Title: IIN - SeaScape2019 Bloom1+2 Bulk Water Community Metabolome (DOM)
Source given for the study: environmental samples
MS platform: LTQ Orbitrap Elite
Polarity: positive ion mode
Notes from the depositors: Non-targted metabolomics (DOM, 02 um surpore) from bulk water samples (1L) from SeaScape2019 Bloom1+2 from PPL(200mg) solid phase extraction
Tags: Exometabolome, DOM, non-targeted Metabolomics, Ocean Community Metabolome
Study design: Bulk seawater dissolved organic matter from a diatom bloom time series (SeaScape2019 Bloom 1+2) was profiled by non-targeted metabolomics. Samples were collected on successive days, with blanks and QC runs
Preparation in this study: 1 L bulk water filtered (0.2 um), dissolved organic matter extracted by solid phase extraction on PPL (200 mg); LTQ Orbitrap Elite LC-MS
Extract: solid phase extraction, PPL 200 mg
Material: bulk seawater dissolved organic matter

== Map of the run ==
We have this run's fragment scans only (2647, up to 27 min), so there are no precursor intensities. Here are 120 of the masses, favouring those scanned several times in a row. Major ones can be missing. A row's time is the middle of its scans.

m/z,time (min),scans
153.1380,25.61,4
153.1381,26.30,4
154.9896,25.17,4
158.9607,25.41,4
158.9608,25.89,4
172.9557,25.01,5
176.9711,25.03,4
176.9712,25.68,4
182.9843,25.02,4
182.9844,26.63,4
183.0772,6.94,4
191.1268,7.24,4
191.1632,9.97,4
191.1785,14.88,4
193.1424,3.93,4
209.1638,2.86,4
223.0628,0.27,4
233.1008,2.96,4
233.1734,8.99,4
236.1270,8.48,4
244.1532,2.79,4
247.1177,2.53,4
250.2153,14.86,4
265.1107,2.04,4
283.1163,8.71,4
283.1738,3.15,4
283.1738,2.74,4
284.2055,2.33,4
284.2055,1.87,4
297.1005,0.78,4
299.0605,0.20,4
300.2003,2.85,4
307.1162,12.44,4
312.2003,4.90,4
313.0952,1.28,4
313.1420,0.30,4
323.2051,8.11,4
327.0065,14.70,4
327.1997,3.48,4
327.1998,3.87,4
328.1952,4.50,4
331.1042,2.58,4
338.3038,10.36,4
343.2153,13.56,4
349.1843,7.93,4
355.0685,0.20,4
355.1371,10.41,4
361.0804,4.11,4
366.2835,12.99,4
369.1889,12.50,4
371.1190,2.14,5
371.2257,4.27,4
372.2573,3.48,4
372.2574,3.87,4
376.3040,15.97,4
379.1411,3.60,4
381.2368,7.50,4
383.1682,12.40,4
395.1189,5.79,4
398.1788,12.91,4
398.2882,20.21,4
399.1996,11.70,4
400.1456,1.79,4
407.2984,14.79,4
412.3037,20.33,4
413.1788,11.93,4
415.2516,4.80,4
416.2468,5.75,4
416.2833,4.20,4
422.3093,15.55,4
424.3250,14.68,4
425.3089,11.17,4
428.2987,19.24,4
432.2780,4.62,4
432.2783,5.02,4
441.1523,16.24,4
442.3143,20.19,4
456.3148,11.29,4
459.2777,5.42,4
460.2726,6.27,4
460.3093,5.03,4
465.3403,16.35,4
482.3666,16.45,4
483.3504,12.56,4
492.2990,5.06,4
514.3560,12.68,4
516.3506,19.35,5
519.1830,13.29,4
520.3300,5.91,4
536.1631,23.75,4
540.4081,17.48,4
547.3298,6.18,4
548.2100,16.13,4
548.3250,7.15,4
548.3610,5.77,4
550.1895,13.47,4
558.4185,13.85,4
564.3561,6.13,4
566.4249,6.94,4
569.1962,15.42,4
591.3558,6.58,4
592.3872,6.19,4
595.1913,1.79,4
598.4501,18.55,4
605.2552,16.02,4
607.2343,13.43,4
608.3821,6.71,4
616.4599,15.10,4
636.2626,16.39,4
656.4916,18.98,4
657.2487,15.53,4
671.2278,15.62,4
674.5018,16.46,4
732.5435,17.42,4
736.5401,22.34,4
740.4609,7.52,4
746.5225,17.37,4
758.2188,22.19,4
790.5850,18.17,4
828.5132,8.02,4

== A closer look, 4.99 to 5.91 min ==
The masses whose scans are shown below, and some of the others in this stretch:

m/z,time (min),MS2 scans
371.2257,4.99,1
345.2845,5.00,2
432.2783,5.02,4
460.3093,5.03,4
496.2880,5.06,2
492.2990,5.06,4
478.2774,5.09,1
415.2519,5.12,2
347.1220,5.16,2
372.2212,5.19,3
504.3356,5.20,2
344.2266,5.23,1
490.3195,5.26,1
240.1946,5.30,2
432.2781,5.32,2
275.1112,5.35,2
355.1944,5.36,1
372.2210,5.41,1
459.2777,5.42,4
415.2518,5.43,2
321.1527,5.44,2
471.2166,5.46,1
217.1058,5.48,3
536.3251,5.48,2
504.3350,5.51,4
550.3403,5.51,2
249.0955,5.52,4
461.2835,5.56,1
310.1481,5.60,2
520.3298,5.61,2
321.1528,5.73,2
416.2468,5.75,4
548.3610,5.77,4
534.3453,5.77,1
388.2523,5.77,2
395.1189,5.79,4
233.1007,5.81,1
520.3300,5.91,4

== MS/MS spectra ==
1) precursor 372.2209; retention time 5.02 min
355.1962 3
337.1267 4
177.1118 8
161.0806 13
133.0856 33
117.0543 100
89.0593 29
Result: Likely COC(=O)COCCOCCOCCOCCOCCOCCO (C15H30O9, [M+NH4]+). Estimated probability 0.73. Likely class: Carboxylic acids and derivatives.
Peaks: 89.0593: C4H9O2+ from *CCOCCO | 117.0543: C5H9O3+ | 133.0856: C6H13O3+ from *CCOCCOCCO | 161.0806: C7H13O4+ | 177.1118: C8H17O4+ from *CCOCCOCCOCCO
Ranked candidates for C15H30O9 [M+NH4]+: COC(=O)COCCOCCOCCOCCOCCOCCO: 73% | O=C(O)CCOCCOCCOCCOCCOCCOCCO: 5% | not listed: 22%

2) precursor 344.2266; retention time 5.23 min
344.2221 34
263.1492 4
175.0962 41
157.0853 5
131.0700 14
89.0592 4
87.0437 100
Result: [M+NH4]+ of C14H30O8; best candidate, uncertain: heptaethylene glycol, OCCOCCOCCOCCOCCOCCOCCO. Estimated probability 0.68.
Peaks: 87.0437: C4H7O2+ | 131.0700: C6H11O3+ | 157.0853: C8H13O3+ | 175.0962: C8H15O4+
Ranked candidates for C14H30O8 [M+NH4]+: heptaethylene glycol, OCCOCCOCCOCCOCCOCCOCCO: 68% | not listed: 32%

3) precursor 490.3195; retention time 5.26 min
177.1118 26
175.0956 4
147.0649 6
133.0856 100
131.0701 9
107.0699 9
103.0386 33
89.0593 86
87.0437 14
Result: [M+NH4]+ of C21H44O11; best candidate, uncertain: COCCOCCOCCOCCOCCOCCOCCOCCOCCOCCO. Estimated probability 0.53. Likely class: Organooxygen compounds.
Peaks: 87.0437: C4H7O2+ | 89.0593: C4H9O2+ | 103.0386: C4H7O3+ | 107.0699: C4H11O3+ | 131.0701: C6H11O3+ | 133.0856: C6H13O3+ | 147.0649: C6H11O4+ | 177.1118: C8H17O4+
Ranked candidates for C21H44O11 [M+NH4]+: COCCOCCOCCOCCOCCOCCOCCOCCOCCOCCO: 53% | not listed: 47%

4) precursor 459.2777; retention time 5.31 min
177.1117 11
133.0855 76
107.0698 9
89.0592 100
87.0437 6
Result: C20H42O11, seen as [M+H]+; assigned to decaethylene glycol, OCCOCCOCCOCCOCCOCCOCCOCCOCCOCCO. Estimated probability 0.92. Likely class: Organooxygen compounds.
Peaks: 87.0437: C4H7O2+ | 89.0592: C4H9O2+ from *CCOCCO | 107.0698: C4H11O3+ from *OCCOCCO | 133.0855: C6H13O3+ from *CCOCCOCCO | 177.1117: C8H17O4+ from *CCOCCOCCOCCO
Ranked candidates for C20H42O11 [M+H]+: decaethylene glycol, OCCOCCOCCOCCOCCOCCOCCOCCOCCOCCO: 92% | not listed: 8%

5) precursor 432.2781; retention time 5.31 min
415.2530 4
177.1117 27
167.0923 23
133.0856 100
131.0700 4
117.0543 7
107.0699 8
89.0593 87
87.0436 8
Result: Likely Nonaethylene glycol, OCCOCCOCCOCCOCCOCCOCCOCCOCCO (C18H38O10, [M+NH4]+). Estimated probability 0.86. Likely class: Organooxygen compounds.
Peaks: 87.0436: C4H7O2+ | 89.0593: C4H9O2+ from *CCOCCO | 107.0699: C4H11O3+ from *OCCOCCO | 117.0543: C5H9O3+ | 133.0856: C6H13O3+ from *CCOCCOCCO | 177.1117: C8H17O4+ from *CCOCCOCCOCCO
Ranked candidates for C18H38O10 [M+NH4]+: Nonaethylene glycol, OCCOCCOCCOCCOCCOCCOCCOCCOCCO: 86% | not listed: 14%

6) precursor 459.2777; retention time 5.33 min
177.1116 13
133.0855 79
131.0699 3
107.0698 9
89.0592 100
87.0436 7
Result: C20H42O11, seen as [M+H]+; assigned to decaethylene glycol, OCCOCCOCCOCCOCCOCCOCCOCCOCCOCCO. Estimated probability 0.92. Likely class: Organooxygen compounds.
Peaks: 87.0436: C4H7O2+ | 89.0592: C4H9O2+ from *CCOCCO | 107.0698: C4H11O3+ from *OCCOCCO | 133.0855: C6H13O3+ from *CCOCCOCCO | 177.1116: C8H17O4+ from *CCOCCOCCOCCO
Ranked candidates for C20H42O11 [M+H]+: decaethylene glycol, OCCOCCOCCOCCOCCOCCOCCOCCOCCOCCO: 92% | not listed: 8%

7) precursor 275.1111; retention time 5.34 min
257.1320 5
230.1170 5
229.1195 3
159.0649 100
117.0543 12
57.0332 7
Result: Best ion formula, uncertain: C12H19O7+. Estimated probability 0.57.
Peaks: 57.0332: C3H5O+ | 117.0543: C5H9O3+ | 159.0649: C7H11O4+
Ranked candidates for C12H18O7 [M+H]+: 2,3-diacetyloxypropyl 4-oxopentanoate, CC(=O)CCC(=O)OCC(COC(C)=O)OC(C)=O: 9% | CC(=O)CCC(=O)OC(COC(C)=O)COC(C)=O (in silico): 8% | not listed: 83%

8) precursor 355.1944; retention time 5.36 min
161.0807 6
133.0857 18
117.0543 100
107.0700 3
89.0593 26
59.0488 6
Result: [M+H]+ of C15H30O9; best candidate, uncertain: COC(=O)COCCOCCOCCOCCOCCOCCO. Estimated probability 0.62. Likely class: Carboxylic acids and derivatives.
Peaks: 59.0488: C3H7O+ | 89.0593: C4H9O2+ | 117.0543: C5H9O3+ | 133.0857: C6H13O3+ | 161.0807: C7H13O4+
Ranked candidates for C15H30O9 [M+H]+: COC(=O)COCCOCCOCCOCCOCCOCCO: 62% | not listed: 38%

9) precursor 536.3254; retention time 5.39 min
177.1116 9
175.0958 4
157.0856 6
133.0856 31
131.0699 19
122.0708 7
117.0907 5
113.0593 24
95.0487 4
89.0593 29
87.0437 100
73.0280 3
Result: C22H50NO13+; most likely C22H46O13 as [M+NH4]+. No structure assigned. Estimated probability 0.84. Likely class: Organooxygen compounds.
Peaks: 87.0437: C4H7O2+ | 89.0593: C4H9O2+ | 113.0593: C6H9O2+ | 117.0907: C6H13O2+ | 131.0699: C6H11O3+ | 133.0856: C6H13O3+ | 157.0856: C8H13O3+ | 177.1116: C8H17O4+

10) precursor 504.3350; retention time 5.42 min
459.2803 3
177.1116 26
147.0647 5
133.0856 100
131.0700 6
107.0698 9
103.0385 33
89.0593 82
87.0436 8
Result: C22H50NO11+; most likely C22H46O11 as [M+NH4]+. No structure assigned. Estimated probability 0.76. Likely class: Organooxygen compounds.
Peaks: 87.0436: C4H7O2+ | 89.0593: C4H9O2+ | 103.0385: C4H7O3+ | 107.0698: C4H11O3+ | 131.0700: C6H11O3+ | 133.0856: C6H13O3+ | 147.0647: C6H11O4+ | 177.1116: C8H17O4+

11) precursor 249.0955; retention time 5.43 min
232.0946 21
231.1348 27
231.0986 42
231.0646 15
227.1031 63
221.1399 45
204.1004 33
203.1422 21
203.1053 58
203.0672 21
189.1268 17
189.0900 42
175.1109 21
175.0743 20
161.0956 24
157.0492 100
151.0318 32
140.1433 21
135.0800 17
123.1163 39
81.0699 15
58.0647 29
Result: Composition C10H17O7+; not identified further. This scan alone may not settle the call.

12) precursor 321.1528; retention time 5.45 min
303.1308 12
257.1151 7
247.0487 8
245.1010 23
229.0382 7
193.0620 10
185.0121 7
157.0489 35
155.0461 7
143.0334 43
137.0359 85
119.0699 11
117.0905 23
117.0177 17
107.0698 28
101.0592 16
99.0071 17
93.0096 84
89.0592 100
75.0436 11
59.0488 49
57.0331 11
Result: C14H25O8+; most likely C14H24O8 as [M+H]+. No structure assigned. Estimated probability 0.96.
Peaks: 57.0331: C3H5O+ | 59.0488: C3H7O+ | 75.0436: C3H7O2+ | 89.0592: C4H9O2+ | 99.0071: C4H3O3+ | 101.0592: C5H9O2+ | 107.0698: C4H11O3+ | 117.0177: C4H5O4+ | 117.0905: C6H13O2+ | 119.0699: C5H11O3+ | 143.0334: C6H7O4+ | 157.0489: C7H9O4+ | 245.1010: C11H17O6+ (loss of C3H8O2)

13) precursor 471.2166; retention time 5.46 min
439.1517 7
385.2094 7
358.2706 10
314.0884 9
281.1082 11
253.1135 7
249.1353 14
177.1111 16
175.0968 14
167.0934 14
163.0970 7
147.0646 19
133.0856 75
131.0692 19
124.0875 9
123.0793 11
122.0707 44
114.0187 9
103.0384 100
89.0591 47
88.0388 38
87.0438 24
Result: Small ions: 163.0970 C8H11N4+, 147.0646 C6H11O4+, 133.0856 C6H13O3+, 122.0707 C6H8N3+, 114.0187 C4H4NO3+, 103.0384 C4H7O3+, 89.0591 C4H9O2+, 88.0388 C3H6NO2+, 87.0438 C4H7O2+.

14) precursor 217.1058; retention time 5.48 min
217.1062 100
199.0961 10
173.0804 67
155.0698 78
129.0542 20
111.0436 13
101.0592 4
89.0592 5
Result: [M+H]+ of C10H16O5; best candidate, uncertain: Lactone G (AA-DEG), O=C1CCCCC(=O)OCCOCCO1. Estimated probability 0.62.
Peaks: 89.0592: C4H9O2+ | 101.0592: C5H9O2+ | 111.0436: C6H7O2+ | 129.0542: C6H9O3+ (loss of C4H8O2) | 155.0698: C8H11O3+ (loss of C2H6O2) | 173.0804: C8H13O4+ (loss of C2H4O) | 199.0961: C10H15O4+ (loss of H2O) | 217.1062: C10H17O5+ precursor
Ranked candidates for C10H16O5 [M+H]+: Lactone G (AA-DEG), O=C1CCCCC(=O)OCCOCCO1: 62% | not listed: 38%

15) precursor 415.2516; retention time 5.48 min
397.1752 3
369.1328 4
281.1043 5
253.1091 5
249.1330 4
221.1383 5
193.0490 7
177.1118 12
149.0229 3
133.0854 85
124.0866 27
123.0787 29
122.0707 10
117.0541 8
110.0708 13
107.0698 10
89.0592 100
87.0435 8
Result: Likely Nonaethylene glycol, OCCOCCOCCOCCOCCOCCOCCOCCOCCO (C18H38O10, [M+H]+). Estimated probability 0.87. Likely class: Organooxygen compounds.
Peaks: 87.0435: C4H7O2+ | 89.0592: C4H9O2+ from *CCOCCO | 107.0698: C4H11O3+ from *OCCOCCO | 117.0541: C5H9O3+ | 133.0854: C6H13O3+ from *CCOCCOCCO | 177.1118: C8H17O4+ from *CCOCCOCCOCCO | 193.0490: C10H9O4+ | 221.1383: C10H21O5+ from *CCOCCOCCOCCOCCO
Ranked candidates for C18H38O10 [M+H]+: Nonaethylene glycol, OCCOCCOCCOCCOCCOCCOCCOCCOCCO: 87% | not listed: 13%

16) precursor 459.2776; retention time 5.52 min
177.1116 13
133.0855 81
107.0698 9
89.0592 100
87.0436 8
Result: C20H42O11, seen as [M+H]+; assigned to decaethylene glycol, OCCOCCOCCOCCOCCOCCOCCOCCOCCOCCO. Estimated probability 0.92. Likely class: Organooxygen compounds.
Peaks: 87.0436: C4H7O2+ | 89.0592: C4H9O2+ from *CCOCCO | 107.0698: C4H11O3+ from *OCCOCCO | 133.0855: C6H13O3+ from *CCOCCOCCO | 177.1116: C8H17O4+ from *CCOCCOCCOCCO
Ranked candidates for C20H42O11 [M+H]+: decaethylene glycol, OCCOCCOCCOCCOCCOCCOCCOCCOCCOCCO: 92% | not listed: 8%

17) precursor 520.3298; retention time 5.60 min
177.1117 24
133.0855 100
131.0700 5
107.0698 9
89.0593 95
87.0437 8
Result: undecaethylene glycol, C22H46O12, [M+NH4]+, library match (level 2). SMILES OCCOCCOCCOCCOCCOCCOCCOCCOCCOCCOCCO. Class: Organic oxygen compounds > Organooxygen compounds.
Peaks: 87.0437: C4H7O2+ | 89.0593: C4H9O2+ from *CCOCCO | 131.0700: C6H11O3+ | 133.0855: C6H13O3+ from *CCOCCOCCO | 177.1117: C8H17O4+ from *CCOCCOCCOCCO

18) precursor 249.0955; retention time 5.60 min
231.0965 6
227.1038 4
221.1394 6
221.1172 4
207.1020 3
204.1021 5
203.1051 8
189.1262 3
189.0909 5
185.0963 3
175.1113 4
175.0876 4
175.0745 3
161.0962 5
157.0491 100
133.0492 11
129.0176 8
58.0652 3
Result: C10H17O7+; most likely C10H16O7 as [M+H]+. No structure assigned. Estimated probability 0.98.
Peaks: 129.0176: C5H5O4+ | 133.0492: C5H9O4+ | 157.0491: C7H9O4+ (loss of C3H8O3)

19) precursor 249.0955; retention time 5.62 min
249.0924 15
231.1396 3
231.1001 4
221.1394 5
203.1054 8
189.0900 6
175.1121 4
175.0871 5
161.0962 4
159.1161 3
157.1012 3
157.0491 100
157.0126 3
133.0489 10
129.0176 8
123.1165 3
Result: C10H17O7+; most likely C10H16O7 as [M+H]+. No structure assigned. Estimated probability 0.99.
Peaks: 129.0176: C5H5O4+ | 133.0489: C5H9O4+ | 157.0491: C7H9O4+ (loss of C3H8O3)

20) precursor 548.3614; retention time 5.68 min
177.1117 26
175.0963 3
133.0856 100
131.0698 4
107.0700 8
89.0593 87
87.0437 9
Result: C24H54NO12+; most likely C24H50O12 as [M+NH4]+. No structure assigned. Estimated probability 0.95. Likely class: Organooxygen compounds.
Peaks: 87.0437: C4H7O2+ | 89.0593: C4H9O2+ | 107.0700: C4H11O3+ | 133.0856: C6H13O3+ | 177.1117: C8H17O4+
Ranked candidates for C24H50O12 [M+NH4]+: CCOCCOCCOCCOCCOCCOCCOCCOCCOCCOCCOCCO (in silico): 13% | not listed: 87%

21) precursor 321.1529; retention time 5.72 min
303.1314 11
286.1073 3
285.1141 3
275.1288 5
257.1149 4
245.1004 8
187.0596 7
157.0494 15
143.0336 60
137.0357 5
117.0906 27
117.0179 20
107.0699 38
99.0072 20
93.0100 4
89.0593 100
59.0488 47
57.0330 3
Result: C14H25O8+; most likely C14H24O8 as [M+H]+. No structure assigned. Estimated probability 0.97.
Peaks: 59.0488: C3H7O+ | 89.0593: C4H9O2+ | 99.0072: C4H3O3+ | 107.0699: C4H11O3+ | 117.0179: C4H5O4+ | 117.0906: C6H13O2+ | 143.0336: C6H7O4+ | 157.0494: C7H9O4+ | 187.0596: C8H11O5+ | 245.1004: C11H17O6+ (loss of C3H8O2)

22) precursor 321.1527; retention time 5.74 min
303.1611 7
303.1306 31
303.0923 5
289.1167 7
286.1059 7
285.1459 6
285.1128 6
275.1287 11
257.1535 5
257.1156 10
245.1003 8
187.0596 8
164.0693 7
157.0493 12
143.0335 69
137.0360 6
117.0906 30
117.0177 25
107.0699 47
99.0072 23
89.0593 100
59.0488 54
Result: C14H25O8+; most likely C14H24O8 as [M+H]+. No structure assigned. Estimated probability 0.95.
Peaks: 59.0488: C3H7O+ | 89.0593: C4H9O2+ | 99.0072: C4H3O3+ | 107.0699: C4H11O3+ | 117.0177: C4H5O4+ | 117.0906: C6H13O2+ | 143.0335: C6H7O4+ | 157.0493: C7H9O4+ | 187.0596: C8H11O5+ | 245.1003: C11H17O6+ (loss of C3H8O2)

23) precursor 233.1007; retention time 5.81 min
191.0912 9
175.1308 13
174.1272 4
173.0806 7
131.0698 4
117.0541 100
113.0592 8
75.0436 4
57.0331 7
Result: Composition C10H17O6+; not identified further. Estimated probability 1.00.
Peaks: 57.0331: C3H5O+ | 75.0436: C3H7O2+ | 113.0592: C6H9O2+ | 117.0541: C5H9O3+ | 173.0806: C8H13O4+ (loss of C2H4O2) | 191.0912: C8H15O5+ (loss of C2H2O)

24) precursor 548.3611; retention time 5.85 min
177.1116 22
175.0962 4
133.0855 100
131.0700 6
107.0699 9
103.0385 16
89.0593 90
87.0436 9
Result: C24H54NO12+; most likely C24H50O12 as [M+NH4]+. No structure assigned. Estimated probability 0.95. Likely class: Organooxygen compounds.
Peaks: 87.0436: C4H7O2+ | 89.0593: C4H9O2+ | 103.0385: C4H7O3+ | 107.0699: C4H11O3+ | 131.0700: C6H11O3+ | 133.0855: C6H13O3+ | 177.1116: C8H17O4+
Ranked candidates for C24H50O12 [M+NH4]+: CCOCCOCCOCCOCCOCCOCCOCCOCCOCCOCCOCCO (in silico): 13% | not listed: 87%

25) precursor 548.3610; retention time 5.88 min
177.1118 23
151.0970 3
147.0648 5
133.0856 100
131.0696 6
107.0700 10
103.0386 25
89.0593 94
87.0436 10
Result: C24H54NO12+; most likely C24H50O12 as [M+NH4]+. No structure assigned. Estimated probability 0.94. Likely class: Organooxygen compounds.
Peaks: 87.0436: C4H7O2+ | 89.0593: C4H9O2+ | 103.0386: C4H7O3+ | 107.0700: C4H11O3+ | 131.0696: C6H11O3+ | 133.0856: C6H13O3+ | 147.0648: C6H11O4+ | 177.1118: C8H17O4+
Ranked candidates for C24H50O12 [M+NH4]+: CCOCCOCCOCCOCCOCCOCCOCCOCCOCCOCCOCCO (in silico): 13% | not listed: 87%

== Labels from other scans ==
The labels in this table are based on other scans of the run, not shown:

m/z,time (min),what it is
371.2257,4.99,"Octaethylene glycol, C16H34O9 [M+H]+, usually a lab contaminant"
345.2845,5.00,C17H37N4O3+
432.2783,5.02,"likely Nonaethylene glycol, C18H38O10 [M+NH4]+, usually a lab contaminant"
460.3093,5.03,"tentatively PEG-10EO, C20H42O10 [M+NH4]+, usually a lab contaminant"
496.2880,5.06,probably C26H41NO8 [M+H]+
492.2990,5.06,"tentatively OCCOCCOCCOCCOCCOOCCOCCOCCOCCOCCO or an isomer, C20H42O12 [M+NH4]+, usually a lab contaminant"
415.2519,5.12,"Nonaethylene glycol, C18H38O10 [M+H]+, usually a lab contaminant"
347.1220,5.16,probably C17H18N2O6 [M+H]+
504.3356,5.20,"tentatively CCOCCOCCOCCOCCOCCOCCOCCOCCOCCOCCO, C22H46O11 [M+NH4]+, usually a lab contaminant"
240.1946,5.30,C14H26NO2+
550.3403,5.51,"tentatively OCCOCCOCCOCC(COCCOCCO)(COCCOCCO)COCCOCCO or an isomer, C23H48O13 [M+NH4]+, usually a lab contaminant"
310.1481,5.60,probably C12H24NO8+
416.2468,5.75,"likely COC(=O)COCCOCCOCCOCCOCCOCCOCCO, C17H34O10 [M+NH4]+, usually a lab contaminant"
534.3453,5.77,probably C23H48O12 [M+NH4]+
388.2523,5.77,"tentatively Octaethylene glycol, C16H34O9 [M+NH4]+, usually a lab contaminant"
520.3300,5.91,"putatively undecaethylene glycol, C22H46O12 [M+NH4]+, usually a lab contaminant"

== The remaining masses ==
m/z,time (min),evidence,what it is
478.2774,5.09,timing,probably [M+H-H2O]+ of the molecule that gives 496.2880 (C26H41NO8)
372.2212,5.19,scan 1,"likely COC(=O)COCCOCCOCCOCCOCCOCCO, C15H30O9 [M+NH4]+, usually a lab contaminant"
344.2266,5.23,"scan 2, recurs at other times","tentatively heptaethylene glycol, C14H30O8 [M+NH4]+, usually a lab contaminant (perhaps background, or a peak's tail)"
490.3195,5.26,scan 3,"tentatively COCCOCCOCCOCCOCCOCCOCCOCCOCCOCCO, C21H44O11 [M+NH4]+, usually a lab contaminant"
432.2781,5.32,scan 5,"likely Nonaethylene glycol, C18H38O10 [M+NH4]+, usually a lab contaminant"
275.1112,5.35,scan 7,tentatively C12H19O7+
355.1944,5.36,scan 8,"tentatively COC(=O)COCCOCCOCCOCCOCCOCCO, C15H30O9 [M+H]+, usually a lab contaminant"
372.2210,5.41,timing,"probably [M+NH4]+ of the molecule that gives 355.1944 (tentatively COC(=O)COCCOCCOCCOCCOCCOCCO), usually a lab contaminant"
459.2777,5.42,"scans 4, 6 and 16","decaethylene glycol, C20H42O11 [M+H]+, usually a lab contaminant"
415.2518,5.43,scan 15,"likely Nonaethylene glycol, C18H38O10 [M+H]+, usually a lab contaminant"
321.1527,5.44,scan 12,probably C14H24O8 [M+H]+
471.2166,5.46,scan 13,not assigned
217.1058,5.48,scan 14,"tentatively Lactone G (AA-DEG), C10H16O5 [M+H]+, usually a lab contaminant"
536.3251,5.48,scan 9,probably C22H46O13 [M+NH4]+
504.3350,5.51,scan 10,"probably C22H46O11 [M+NH4]+, in a PEG-type series, so probably a contaminant"
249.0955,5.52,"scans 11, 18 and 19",probably C10H16O7 [M+H]+
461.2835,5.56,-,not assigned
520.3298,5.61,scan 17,"putatively undecaethylene glycol, C22H46O12 [M+NH4]+, usually a lab contaminant"
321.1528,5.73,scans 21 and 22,probably C14H24O8 [M+H]+
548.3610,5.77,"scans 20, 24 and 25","probably C24H50O12 [M+NH4]+, in a PEG-type series, so probably a contaminant"
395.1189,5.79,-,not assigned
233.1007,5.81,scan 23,C10H17O6+

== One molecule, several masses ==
- At 5.06 min, 2 masses probably come from one molecule, C26H41NO8: 496.2880 [M+H]+ and 478.2774 [M+H-H2O]+.
- At 5.36 min, 2 masses probably come from one molecule, tentatively COC(=O)COCCOCCOCCOCCOCCOCCO (C15H30O9), usually a lab contaminant: 355.1944 [M+H]+ and 372.2210 [M+NH4]+.